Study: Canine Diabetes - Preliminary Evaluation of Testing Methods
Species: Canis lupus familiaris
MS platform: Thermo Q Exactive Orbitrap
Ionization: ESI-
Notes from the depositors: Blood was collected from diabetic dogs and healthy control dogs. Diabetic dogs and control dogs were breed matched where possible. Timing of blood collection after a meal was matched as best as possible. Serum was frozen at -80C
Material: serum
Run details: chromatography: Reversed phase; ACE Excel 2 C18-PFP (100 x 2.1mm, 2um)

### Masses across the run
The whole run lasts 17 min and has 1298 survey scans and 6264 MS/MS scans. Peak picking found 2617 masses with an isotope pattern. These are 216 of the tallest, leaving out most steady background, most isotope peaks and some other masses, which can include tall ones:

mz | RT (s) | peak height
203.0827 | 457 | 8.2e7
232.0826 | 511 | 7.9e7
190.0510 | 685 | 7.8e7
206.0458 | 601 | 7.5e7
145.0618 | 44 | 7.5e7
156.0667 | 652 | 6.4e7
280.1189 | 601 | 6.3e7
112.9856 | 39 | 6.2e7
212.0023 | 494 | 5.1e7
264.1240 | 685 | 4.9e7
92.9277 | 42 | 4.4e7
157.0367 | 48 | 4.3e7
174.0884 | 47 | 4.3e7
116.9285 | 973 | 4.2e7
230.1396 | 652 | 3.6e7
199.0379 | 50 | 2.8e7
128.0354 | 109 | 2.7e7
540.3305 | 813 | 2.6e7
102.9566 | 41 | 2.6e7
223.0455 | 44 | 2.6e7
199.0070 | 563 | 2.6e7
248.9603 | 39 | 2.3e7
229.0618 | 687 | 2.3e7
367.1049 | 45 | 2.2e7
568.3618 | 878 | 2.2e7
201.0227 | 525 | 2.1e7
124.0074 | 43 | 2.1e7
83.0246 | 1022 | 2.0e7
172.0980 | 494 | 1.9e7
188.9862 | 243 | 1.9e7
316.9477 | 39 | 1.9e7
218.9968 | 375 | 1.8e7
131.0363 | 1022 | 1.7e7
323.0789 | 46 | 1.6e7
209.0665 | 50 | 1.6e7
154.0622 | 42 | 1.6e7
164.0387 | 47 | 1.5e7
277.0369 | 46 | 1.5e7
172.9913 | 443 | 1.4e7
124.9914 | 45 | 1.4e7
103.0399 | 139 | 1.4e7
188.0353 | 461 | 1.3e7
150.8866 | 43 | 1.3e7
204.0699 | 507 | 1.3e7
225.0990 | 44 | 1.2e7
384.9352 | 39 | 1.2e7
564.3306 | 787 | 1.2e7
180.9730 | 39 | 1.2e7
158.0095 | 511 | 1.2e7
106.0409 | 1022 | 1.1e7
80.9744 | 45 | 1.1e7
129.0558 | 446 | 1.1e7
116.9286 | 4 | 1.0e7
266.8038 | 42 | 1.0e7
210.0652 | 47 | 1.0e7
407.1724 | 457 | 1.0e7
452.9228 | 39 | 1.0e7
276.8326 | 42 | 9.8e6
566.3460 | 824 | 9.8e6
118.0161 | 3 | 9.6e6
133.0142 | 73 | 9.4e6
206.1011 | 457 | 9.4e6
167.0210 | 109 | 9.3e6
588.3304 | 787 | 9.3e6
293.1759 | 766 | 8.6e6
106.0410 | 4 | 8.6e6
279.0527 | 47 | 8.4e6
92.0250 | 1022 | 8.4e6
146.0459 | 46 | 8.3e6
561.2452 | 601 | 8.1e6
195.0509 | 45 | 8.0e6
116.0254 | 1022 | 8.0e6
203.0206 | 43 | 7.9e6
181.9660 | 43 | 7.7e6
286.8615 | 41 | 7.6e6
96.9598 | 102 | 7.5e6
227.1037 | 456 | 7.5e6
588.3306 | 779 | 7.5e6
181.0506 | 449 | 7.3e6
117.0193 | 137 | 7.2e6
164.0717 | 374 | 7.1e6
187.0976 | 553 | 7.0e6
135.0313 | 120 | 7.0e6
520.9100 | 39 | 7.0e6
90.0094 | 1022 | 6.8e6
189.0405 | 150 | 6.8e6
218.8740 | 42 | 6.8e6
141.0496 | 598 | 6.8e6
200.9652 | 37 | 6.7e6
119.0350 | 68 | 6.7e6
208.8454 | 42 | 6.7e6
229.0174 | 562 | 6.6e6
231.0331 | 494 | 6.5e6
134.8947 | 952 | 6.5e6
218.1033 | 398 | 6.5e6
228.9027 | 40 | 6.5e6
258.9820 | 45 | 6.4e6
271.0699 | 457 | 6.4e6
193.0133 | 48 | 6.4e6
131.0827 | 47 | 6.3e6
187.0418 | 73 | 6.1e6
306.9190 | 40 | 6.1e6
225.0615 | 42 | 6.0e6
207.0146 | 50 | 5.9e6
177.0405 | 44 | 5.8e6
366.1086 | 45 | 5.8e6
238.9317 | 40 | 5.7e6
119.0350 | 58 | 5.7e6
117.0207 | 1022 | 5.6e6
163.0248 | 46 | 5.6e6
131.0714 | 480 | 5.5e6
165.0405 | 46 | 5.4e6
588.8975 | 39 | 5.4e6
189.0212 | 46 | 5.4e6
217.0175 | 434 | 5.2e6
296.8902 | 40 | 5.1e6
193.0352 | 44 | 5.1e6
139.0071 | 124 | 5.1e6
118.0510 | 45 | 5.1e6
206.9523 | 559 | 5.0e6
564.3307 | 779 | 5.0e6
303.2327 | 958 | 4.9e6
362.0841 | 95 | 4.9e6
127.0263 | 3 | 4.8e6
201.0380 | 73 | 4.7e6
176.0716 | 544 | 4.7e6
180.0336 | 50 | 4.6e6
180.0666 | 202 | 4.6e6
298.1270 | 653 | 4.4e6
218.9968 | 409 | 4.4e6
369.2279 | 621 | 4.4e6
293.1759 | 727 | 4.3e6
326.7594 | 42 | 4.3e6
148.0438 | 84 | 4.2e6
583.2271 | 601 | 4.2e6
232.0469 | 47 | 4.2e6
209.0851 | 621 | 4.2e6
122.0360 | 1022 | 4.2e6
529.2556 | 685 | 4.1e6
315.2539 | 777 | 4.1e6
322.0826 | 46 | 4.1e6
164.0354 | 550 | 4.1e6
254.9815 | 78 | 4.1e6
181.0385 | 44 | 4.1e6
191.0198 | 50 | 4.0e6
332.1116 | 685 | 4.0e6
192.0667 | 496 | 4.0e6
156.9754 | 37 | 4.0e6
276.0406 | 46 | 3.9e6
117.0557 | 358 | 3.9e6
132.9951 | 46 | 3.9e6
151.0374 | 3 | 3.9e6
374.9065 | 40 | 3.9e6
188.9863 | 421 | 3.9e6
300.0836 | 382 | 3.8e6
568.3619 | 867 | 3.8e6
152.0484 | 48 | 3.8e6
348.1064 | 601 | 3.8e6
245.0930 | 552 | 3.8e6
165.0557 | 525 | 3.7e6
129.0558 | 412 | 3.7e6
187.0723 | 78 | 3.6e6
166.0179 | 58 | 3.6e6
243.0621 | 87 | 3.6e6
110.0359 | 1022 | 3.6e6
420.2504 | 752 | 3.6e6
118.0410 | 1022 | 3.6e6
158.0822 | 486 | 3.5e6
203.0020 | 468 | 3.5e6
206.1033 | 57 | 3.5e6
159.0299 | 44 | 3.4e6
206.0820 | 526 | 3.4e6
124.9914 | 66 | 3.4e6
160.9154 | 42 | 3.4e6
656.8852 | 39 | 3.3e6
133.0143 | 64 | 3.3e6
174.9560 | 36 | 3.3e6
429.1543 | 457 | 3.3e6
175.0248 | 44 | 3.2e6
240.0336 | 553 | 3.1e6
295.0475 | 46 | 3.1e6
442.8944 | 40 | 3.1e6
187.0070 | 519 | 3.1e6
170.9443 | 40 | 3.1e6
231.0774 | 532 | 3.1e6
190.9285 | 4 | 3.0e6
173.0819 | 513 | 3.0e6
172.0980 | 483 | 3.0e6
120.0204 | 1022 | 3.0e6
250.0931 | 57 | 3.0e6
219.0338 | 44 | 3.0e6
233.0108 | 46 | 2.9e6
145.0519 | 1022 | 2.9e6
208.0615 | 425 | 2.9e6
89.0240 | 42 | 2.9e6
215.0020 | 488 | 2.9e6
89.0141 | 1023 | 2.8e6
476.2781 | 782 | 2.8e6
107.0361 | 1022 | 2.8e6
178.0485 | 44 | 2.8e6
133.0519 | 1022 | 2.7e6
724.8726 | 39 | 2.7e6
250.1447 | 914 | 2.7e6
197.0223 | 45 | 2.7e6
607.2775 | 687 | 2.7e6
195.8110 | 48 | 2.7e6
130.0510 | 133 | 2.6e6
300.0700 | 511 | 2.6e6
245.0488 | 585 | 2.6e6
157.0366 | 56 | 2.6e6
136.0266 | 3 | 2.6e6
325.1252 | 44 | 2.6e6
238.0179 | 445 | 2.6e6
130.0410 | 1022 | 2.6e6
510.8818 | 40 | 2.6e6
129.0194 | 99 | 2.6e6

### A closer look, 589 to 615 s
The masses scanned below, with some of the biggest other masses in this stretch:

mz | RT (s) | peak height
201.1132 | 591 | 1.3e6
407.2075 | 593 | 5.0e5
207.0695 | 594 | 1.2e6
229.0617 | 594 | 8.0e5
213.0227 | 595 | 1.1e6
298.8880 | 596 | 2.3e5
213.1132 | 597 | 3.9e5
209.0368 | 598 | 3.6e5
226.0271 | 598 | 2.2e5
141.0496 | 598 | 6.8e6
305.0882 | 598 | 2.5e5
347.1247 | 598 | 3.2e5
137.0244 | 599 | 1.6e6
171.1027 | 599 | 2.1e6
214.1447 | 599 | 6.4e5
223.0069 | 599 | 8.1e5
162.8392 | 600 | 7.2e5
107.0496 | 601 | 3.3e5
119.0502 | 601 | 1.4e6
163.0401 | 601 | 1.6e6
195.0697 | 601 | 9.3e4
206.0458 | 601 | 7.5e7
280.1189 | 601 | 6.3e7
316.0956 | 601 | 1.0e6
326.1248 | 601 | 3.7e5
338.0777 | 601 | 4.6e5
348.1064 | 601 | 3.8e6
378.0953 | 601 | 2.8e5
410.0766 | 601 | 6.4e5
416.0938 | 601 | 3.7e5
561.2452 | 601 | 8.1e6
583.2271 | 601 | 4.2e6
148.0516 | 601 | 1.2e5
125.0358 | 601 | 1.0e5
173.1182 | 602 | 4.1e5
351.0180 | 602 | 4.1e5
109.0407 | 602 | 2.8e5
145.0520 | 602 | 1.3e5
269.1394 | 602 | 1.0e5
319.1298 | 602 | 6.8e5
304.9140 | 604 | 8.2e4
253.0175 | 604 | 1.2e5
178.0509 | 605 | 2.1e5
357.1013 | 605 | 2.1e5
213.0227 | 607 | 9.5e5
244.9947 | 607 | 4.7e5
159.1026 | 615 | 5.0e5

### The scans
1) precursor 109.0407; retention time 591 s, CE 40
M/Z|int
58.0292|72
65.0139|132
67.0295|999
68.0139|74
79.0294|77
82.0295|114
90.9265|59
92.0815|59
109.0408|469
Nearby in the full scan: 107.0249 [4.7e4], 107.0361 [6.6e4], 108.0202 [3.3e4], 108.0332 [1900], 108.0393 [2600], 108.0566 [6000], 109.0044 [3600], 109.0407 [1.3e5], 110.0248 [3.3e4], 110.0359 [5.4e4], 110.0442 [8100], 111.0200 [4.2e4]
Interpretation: Ion C5H5N2O-, likely [M-H]- of C5H6N2O; structure open.
Structure candidates for C5H6N2O [M-H]-, most likely first:
  N-[(Z)-2-cyanoethenyl]acetamide, CC(=O)NC=CC#N, p=0.43
  N-(1-cyanoethenyl)acetamide, C=C(C#N)NC(C)=O, p=0.08
  not listed, p=0.49

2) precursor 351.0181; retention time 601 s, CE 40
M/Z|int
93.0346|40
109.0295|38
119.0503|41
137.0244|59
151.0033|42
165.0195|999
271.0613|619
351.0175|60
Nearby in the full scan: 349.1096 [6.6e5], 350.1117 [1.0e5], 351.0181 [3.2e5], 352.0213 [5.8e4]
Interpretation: Ion C15H11O8S-, likely [M-H]- of C15H12O8S; structure open.
Structure candidates for C15H12O8S [M-H]-, most likely first:
  O=C1c2c(O)cc(O)cc2OCC1c1ccc(OS(=O)(=O)O)cc1 (in silico), p=0.09
  O=C1c2c(O)cc(OS(=O)(=O)O)cc2OCC1c1ccc(O)cc1 (in silico), p=0.05
  not listed, p=0.86

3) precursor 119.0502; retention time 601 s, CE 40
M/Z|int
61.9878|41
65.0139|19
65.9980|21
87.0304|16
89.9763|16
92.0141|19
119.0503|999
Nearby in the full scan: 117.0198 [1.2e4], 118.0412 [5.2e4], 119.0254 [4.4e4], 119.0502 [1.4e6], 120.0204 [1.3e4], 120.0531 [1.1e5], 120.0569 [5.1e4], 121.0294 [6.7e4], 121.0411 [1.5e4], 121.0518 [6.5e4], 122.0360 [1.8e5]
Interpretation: Best ion formula, uncertain: C8H7O-.

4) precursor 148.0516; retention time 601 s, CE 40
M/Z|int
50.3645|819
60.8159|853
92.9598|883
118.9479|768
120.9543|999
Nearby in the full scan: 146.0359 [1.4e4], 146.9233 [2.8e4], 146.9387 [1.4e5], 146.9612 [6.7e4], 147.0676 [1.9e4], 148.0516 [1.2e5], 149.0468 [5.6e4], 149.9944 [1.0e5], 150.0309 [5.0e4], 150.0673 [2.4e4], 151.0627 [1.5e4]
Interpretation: Ion formula C7H6N3O-; adduct and structure open. This scan alone may not settle the call. Much of the strong signal is not assigned to this ion.

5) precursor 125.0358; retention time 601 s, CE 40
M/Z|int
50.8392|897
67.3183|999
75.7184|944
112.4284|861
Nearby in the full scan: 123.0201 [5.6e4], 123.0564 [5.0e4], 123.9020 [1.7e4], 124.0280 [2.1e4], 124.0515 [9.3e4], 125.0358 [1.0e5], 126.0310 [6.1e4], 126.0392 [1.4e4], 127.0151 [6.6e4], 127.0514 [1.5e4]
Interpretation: Best ion formula, uncertain: C5H5N2O2-. This scan alone may not settle the call. Much of the strong signal is not assigned to this ion.

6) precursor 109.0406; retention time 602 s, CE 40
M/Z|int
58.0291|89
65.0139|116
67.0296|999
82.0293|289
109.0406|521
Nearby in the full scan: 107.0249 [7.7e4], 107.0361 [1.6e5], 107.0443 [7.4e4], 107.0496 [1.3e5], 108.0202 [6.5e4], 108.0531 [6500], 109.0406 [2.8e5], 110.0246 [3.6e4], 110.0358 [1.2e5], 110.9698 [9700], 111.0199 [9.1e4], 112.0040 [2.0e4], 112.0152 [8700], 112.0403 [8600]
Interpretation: Ion C5H5N2O-, likely [M-H]- of C5H6N2O; structure open.
Structure candidates for C5H6N2O [M-H]-, most likely first:
  N-[(Z)-2-cyanoethenyl]acetamide, CC(=O)NC=CC#N, p=0.43
  N-(1-cyanoethenyl)acetamide, C=C(C#N)NC(C)=O, p=0.08
  not listed, p=0.49

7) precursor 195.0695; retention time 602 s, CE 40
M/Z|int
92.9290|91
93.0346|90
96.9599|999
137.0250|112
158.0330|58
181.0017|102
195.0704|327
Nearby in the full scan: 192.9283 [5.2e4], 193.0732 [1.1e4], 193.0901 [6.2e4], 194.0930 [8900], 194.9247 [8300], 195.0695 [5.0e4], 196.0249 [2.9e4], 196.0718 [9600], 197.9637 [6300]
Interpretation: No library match. Ranked ion formulas (unconfirmed): C7H15O4S-, score 0.51. Top candidate: [M-H]- of C7H16O4S.

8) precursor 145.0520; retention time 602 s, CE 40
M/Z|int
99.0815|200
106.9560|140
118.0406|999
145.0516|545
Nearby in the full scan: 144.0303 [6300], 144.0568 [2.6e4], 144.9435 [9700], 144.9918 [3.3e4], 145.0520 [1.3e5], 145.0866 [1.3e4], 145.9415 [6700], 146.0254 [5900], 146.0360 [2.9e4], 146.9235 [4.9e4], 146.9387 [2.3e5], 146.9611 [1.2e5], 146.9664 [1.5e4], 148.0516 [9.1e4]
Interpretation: Ion C7H5N4-, likely [M-H]- of C7H6N4; structure open.

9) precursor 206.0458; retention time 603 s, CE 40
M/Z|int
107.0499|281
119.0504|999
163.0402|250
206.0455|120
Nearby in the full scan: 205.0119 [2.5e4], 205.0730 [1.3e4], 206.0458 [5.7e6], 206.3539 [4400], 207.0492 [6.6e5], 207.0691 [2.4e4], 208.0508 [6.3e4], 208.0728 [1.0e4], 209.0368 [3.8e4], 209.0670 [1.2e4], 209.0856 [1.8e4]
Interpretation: Ion formula C10H8NO4-; adduct and structure open.

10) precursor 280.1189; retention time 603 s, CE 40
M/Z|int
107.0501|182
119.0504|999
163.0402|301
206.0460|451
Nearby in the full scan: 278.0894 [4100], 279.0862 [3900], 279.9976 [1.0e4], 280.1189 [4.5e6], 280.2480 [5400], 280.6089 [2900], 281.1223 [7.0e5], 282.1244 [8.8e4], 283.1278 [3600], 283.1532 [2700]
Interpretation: Likely CC(C)(C)OC(=O)NC(Cc1ccc(O)cc1)C(=O)O or a close isomer (C14H19NO5, [M-H]-).
Structure candidates for C14H19NO5 [M-H]-, most likely first:
  CC(C)(C)OC(=O)NC(Cc1ccc(O)cc1)C(=O)O, p=0.38
  CC(C)(C)OC(=O)NC(Cc1cccc(O)c1)C(=O)O, p=0.04
  not listed, p=0.58

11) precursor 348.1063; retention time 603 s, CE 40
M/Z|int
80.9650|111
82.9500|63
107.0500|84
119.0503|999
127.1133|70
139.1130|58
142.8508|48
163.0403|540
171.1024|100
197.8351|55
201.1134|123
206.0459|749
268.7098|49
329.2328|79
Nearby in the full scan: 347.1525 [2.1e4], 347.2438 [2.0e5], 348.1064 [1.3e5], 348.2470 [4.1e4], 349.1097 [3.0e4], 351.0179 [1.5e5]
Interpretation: Appears at about the same time as scan 10, and the two masses fit one molecule, C14H19NO5, as [M-H]- there and [M-H+HCOONa]- here. Likely CC(C)(C)OC(=O)NC(Cc1ccc(O)cc1)C(=O)O or a close isomer (C14H19NO5, [M-H+HCOONa]-). Likely class: Carboxylic acids and derivatives. Another ion of the same compound would help confirm this.

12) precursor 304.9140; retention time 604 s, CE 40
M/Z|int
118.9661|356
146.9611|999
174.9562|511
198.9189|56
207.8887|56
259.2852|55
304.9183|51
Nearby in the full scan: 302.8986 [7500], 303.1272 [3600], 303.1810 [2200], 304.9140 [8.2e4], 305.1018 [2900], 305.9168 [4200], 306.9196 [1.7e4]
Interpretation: Reads as inorganic or metal-containing ion.

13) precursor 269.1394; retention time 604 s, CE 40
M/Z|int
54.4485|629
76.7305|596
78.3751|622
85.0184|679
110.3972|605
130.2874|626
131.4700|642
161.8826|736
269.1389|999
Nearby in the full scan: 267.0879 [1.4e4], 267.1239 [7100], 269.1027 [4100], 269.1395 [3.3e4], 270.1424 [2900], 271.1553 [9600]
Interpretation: Ion formula C14H21O5-; adduct and structure open. This scan alone may not settle the call. Much of the strong signal is not assigned to this ion.

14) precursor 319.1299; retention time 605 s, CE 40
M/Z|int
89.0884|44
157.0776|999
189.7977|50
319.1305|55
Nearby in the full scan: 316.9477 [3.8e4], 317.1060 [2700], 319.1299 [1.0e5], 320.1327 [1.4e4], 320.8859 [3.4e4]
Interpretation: Best ion formula, uncertain: C16H19N2O5-.

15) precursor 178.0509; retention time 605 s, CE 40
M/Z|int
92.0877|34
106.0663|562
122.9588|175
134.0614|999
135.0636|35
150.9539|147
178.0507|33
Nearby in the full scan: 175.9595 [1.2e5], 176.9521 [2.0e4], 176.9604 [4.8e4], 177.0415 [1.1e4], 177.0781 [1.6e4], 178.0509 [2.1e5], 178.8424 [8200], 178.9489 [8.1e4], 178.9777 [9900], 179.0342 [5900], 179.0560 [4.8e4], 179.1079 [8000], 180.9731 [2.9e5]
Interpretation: Ion C9H8NO3-, likely [M-H]- of C9H9NO3; structure open.
Structure candidates for C9H9NO3 [M-H]-, most likely first:
  Hippuric acid, O=C(O)CNC(=O)c1ccccc1, p=0.17
  not listed, p=0.83

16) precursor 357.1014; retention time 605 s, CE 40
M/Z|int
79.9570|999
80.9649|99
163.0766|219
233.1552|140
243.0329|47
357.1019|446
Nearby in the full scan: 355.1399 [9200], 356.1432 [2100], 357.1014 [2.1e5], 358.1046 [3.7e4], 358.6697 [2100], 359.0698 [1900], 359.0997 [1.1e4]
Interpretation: [M-H]- of C16H22O7S; best candidate, uncertain: Cc1c(C)c2c(c(C)c1OS(=O)(=O)O)CCC(C)(CCC(=O)O)O2.
Structure candidates for C16H22O7S [M-H]-, most likely first:
  Cc1c(C)c2c(c(C)c1OS(=O)(=O)O)CCC(C)(CCC(=O)O)O2, p=0.68
  Cc1c(C)c(OS(=O)(=O)O)c(C)c(CCC2(C)CCC(=O)O2)c1O, p=0.09
  not listed, p=0.23

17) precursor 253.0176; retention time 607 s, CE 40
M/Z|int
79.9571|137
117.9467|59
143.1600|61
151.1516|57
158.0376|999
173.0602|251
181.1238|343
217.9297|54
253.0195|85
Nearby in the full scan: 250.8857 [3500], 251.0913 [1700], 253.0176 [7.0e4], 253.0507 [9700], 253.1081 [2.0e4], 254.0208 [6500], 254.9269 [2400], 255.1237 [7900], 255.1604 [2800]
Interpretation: Ion C11H9O5S-, likely [M-H]- of C11H10O5S; structure open.

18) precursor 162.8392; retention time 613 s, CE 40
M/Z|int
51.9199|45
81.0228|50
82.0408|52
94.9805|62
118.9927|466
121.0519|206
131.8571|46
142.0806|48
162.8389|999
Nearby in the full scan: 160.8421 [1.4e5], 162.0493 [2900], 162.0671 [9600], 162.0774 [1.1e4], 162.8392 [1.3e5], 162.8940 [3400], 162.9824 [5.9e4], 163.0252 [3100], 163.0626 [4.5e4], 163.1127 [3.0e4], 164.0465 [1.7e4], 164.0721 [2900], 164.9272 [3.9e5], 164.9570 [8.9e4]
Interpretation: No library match. No formula scored well. The spectrum may be mixed.

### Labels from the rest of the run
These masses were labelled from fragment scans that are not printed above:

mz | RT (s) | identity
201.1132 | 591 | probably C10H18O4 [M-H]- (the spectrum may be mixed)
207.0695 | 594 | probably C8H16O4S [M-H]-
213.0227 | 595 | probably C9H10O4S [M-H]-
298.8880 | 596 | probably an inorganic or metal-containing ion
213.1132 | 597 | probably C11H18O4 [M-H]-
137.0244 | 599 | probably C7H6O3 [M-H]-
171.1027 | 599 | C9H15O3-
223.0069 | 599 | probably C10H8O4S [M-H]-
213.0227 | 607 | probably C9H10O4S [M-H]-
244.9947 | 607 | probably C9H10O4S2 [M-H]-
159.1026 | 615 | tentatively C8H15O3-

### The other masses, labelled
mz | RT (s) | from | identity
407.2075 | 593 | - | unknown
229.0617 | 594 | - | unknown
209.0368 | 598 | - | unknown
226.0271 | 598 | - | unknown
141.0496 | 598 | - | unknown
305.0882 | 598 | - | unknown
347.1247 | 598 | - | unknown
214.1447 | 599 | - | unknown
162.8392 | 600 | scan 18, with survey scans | probably an isotope peak of 160.8421
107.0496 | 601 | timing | probably an in-source fragment of the molecule that gives 280.1189 (likely CC(C)(C)OC(=O)NC(Cc1ccc(O)cc1)C(=O)O or an isomer)
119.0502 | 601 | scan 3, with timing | C8H7O-, probably an in-source fragment of the molecule that gives 280.1189 (likely CC(C)(C)OC(=O)NC(Cc1ccc(O)cc1)C(=O)O or an isomer)
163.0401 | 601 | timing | probably an in-source fragment of the molecule that gives 280.1189 (likely CC(C)(C)OC(=O)NC(Cc1ccc(O)cc1)C(=O)O or an isomer)
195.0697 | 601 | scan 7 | unknown
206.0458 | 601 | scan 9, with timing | C10H8NO4-, probably an in-source fragment of the molecule that gives 280.1189 (likely CC(C)(C)OC(=O)NC(Cc1ccc(O)cc1)C(=O)O or an isomer)
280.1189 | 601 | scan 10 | likely CC(C)(C)OC(=O)NC(Cc1ccc(O)cc1)C(=O)O or an isomer, C14H19NO5 [M-H]-
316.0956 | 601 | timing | probably [M+Cl]- of the molecule that gives 280.1189 (likely CC(C)(C)OC(=O)NC(Cc1ccc(O)cc1)C(=O)O or an isomer)
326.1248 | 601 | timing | probably [M+HCOO]- of the molecule that gives 280.1189 (likely CC(C)(C)OC(=O)NC(Cc1ccc(O)cc1)C(=O)O or an isomer)
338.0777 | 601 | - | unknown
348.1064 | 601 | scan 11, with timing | probably [M-H+HCOONa]- of the molecule that gives 280.1189 (likely CC(C)(C)OC(=O)NC(Cc1ccc(O)cc1)C(=O)O or an isomer)
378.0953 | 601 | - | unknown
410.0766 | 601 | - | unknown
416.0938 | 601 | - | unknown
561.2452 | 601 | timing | probably [2M-H]- of the molecule that gives 280.1189 (likely CC(C)(C)OC(=O)NC(Cc1ccc(O)cc1)C(=O)O or an isomer)
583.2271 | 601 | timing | probably [2M+Na-2H]- of the molecule that gives 280.1189 (likely CC(C)(C)OC(=O)NC(Cc1ccc(O)cc1)C(=O)O or an isomer)
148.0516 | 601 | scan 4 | probably C7H6N3O- (the spectrum may be mixed)
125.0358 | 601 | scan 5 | tentatively C5H5N2O2- (the spectrum may be mixed)
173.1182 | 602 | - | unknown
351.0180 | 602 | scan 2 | probably C15H12O8S [M-H]-
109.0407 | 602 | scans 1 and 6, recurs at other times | probably C5H6N2O [M-H]- (perhaps background, or a peak's tail)
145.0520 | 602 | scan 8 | probably C7H6N4 [M-H]-
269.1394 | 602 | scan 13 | probably C14H21O5- (the spectrum may be mixed)
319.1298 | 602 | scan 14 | tentatively C16H19N2O5-
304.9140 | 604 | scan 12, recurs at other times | probably an inorganic or metal-containing ion (perhaps background, or a peak's tail)
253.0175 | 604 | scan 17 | probably C11H10O5S [M-H]-
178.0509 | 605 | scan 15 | probably C9H9NO3 [M-H]-
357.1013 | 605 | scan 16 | tentatively Cc1c(C)c2c(c(C)c1OS(=O)(=O)O)CCC(C)(CCC(=O)O)O2, C16H22O7S [M-H]-

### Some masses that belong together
- At 601 s, 10 masses probably come from one molecule, likely CC(C)(C)OC(=O)NC(Cc1ccc(O)cc1)C(=O)O or an isomer (C14H19NO5): 280.1189 [M-H]-, 326.1248 [M+HCOO]-, 316.0956 [M+Cl]-, 348.1064 [M-H+HCOONa]-, 561.2452 [2M-H]-, 583.2271 [2M+Na-2H]-, 107.0496 fragment, 119.0502 fragment, 163.0401 fragment and 206.0458 fragment.